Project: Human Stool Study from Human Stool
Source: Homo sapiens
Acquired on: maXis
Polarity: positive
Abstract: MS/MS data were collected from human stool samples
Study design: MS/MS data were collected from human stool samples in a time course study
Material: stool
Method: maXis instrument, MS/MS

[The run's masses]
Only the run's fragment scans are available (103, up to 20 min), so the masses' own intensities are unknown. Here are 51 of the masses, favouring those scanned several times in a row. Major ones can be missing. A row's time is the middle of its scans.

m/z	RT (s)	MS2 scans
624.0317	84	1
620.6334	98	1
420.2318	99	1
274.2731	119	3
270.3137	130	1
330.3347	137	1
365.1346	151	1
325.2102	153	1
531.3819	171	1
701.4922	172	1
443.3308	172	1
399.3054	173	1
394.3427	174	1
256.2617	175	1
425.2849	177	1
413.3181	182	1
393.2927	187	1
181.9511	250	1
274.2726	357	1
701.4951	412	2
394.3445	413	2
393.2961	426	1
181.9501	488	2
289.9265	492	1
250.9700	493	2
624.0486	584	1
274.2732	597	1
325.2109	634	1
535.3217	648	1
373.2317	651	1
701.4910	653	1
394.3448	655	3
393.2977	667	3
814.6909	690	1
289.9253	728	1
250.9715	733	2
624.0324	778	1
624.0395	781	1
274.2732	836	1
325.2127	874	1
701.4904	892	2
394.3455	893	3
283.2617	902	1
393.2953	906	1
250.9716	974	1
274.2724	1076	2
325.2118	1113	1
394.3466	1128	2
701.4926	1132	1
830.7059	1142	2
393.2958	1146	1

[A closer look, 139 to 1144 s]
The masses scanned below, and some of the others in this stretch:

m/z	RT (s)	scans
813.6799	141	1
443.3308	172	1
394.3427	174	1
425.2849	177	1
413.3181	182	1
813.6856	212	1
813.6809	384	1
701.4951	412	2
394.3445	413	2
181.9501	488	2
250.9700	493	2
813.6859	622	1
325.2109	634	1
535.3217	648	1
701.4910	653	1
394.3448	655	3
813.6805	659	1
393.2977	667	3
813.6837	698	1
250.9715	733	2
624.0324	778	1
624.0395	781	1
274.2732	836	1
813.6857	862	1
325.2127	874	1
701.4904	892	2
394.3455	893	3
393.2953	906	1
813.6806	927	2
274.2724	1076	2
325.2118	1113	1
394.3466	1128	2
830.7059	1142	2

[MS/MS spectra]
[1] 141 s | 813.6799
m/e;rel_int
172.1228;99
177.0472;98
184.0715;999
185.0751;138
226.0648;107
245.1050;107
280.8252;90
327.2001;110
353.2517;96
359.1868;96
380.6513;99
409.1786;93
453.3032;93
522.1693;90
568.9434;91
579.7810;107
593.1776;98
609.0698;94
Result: [M+H]+ of SM 42:2;O2, C47H93N2O6P (rule-based lipid annotation).
Fragment ions:
m/z 184.0715 C5H15NO4P+
m/z 353.2517 C24H33O2+

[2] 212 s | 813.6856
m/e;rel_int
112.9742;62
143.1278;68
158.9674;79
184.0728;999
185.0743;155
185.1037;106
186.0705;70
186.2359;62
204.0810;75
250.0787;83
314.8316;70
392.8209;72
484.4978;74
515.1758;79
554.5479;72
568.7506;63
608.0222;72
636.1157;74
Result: Level 3: SM 42:2;O2 | C47H93N2O6P | [M+H]+.
Fragment ions:
m/z 184.0728 C5H15NO4P+
m/z 185.1037 C5H18N2O3P+
m/z 204.0810 C15H10N+

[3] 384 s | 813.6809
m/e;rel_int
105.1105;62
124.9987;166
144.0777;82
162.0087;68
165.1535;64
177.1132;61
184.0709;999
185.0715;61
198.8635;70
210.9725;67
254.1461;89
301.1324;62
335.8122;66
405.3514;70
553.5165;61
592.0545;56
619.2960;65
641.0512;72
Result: Level 3: SM 42:2;O2 | C47H93N2O6P | [M+H]+.

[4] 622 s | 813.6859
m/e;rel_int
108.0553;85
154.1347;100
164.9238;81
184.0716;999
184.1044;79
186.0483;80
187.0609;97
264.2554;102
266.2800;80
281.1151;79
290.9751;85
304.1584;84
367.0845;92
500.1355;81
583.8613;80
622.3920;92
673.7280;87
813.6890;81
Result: [M+H]+ of SM 42:2;O2, C47H93N2O6P (rule-based lipid annotation).
Fragment ions:
m/z 184.0716 C5H15NO4P+
m/z 673.7280 C46H93N2+
m/z 813.6890 C47H94N2O6P+ (precursor)

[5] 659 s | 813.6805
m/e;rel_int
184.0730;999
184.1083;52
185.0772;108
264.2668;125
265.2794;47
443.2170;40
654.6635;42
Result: Level 3: SM 42:2;O2 | C47H93N2O6P | [M+H]+. Sum composition; the individual chains are not resolved.
Fragment ions:
m/z 184.0730 C5H15NO4P+
m/z 184.1083 C6H19NO3P+
m/z 264.2668 C18H34N+

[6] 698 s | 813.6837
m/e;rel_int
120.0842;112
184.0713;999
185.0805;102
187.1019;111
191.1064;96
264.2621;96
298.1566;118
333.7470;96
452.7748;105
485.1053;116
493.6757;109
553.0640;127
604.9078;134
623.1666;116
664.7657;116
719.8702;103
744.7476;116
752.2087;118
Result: SM 42:2;O2, C47H93N2O6P, [M+H]+; sphingomyelin by its class-specific fragments.
Fragment ions:
m/z 184.0713 C5H15NO4P+
m/z 191.1064 C12H15O2+

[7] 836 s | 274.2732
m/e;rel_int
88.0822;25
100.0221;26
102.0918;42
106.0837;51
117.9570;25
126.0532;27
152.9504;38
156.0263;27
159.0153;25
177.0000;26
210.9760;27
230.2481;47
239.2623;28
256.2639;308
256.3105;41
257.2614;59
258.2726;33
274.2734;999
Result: Tentative composition C16H36NO2+. Confidence 0.85.
Fragment ions:
m/z 102.0918 C5H12NO+
m/z 230.2481 C14H32NO+ loss of C2H4O
m/z 256.2639 C16H34NO+ loss of H2O
m/z 274.2734 C16H36NO2+ (precursor)

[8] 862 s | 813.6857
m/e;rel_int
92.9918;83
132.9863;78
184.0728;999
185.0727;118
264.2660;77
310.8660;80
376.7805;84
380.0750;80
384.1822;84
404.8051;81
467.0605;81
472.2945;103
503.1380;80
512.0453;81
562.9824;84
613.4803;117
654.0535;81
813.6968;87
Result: Lipid: SM 42:2;O2 (C47H93N2O6P, [M+H]+).
Fragment ions:
m/z 184.0728 C5H15NO4P+
m/z 264.2660 C18H34N+

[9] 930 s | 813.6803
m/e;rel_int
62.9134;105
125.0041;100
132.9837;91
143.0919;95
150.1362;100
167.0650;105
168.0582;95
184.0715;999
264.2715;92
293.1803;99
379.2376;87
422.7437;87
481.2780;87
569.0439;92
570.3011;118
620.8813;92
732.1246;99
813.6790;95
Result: Lipid: SM 42:2;O2 (C47H93N2O6P, [M+H]+). Sum composition; the individual chains are not resolved.
Fragment ions:
m/z 184.0715 C5H15NO4P+
m/z 264.2715 C18H34N+
m/z 813.6790 C47H94N2O6P+ (precursor)

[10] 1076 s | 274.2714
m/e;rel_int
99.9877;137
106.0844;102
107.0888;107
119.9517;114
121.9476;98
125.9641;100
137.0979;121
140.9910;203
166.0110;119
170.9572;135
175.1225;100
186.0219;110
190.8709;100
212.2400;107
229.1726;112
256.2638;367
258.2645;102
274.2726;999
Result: Tentative composition C16H36NO2+. A better scan would help confirm this. Some main peaks are unassigned, so the spectrum may be mixed.

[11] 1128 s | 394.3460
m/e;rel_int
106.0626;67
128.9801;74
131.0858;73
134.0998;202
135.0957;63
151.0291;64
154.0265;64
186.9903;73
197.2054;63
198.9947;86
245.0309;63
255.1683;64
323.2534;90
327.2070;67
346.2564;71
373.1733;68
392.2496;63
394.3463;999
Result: Tentative composition C28H44N+. A better scan would help confirm this.

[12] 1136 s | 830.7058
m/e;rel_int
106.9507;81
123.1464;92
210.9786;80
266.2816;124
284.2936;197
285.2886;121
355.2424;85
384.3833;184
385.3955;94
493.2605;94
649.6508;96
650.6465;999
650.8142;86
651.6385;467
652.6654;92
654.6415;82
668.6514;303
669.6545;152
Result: Ion C48H96NO9+, likely [M+H]+ of C48H95NO9; structure open. Confidence 0.78.
Fragment ions:
m/z 266.2816 C18H36N+
m/z 284.2936 C18H38NO+
m/z 355.2424 C27H31+
m/z 384.3833 C24H50NO2+
m/z 649.6508 C43H85O3+
m/z 650.6465 C42H84NO3+
m/z 651.6385 C46H83O+
m/z 652.6654 C42H86NO3+
m/z 654.6415 C41H84NO4+
m/z 668.6514 C42H86NO4+

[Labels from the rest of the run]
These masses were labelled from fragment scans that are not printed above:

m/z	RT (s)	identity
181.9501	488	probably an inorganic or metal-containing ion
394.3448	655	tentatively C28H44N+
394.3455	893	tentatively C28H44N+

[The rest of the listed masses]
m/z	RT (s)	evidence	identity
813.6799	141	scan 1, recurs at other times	SM 42:2;O2, C47H93N2O6P [M+H]+ (perhaps background, or a peak's tail)
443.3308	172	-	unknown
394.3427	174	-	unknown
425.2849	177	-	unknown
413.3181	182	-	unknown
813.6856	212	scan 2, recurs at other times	SM 42:2;O2, C47H93N2O6P [M+H]+ (perhaps background, or a peak's tail)
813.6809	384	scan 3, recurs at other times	SM 42:2;O2, C47H93N2O6P [M+H]+ (perhaps background, or a peak's tail)
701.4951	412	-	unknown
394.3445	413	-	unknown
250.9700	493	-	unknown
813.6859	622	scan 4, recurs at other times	SM 42:2;O2, C47H93N2O6P [M+H]+ (perhaps background, or a peak's tail)
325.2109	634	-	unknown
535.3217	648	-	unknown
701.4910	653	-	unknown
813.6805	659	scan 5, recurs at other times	SM 42:2;O2, C47H93N2O6P [M+H]+ (perhaps background, or a peak's tail)
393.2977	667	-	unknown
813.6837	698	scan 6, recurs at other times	SM 42:2;O2, C47H93N2O6P [M+H]+ (perhaps background, or a peak's tail)
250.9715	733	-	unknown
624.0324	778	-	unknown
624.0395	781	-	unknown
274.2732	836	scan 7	tentatively C16H36NO2+
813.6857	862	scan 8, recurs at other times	SM 42:2;O2, C47H93N2O6P [M+H]+ (perhaps background, or a peak's tail)
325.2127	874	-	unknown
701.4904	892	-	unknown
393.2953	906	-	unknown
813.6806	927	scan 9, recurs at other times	SM 42:2;O2, C47H93N2O6P [M+H]+ (perhaps background, or a peak's tail)
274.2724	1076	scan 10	tentatively C16H36NO2+ (the spectrum may be mixed)
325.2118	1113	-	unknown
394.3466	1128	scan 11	tentatively C28H44N+
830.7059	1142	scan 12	probably C48H95NO9 [M+H]+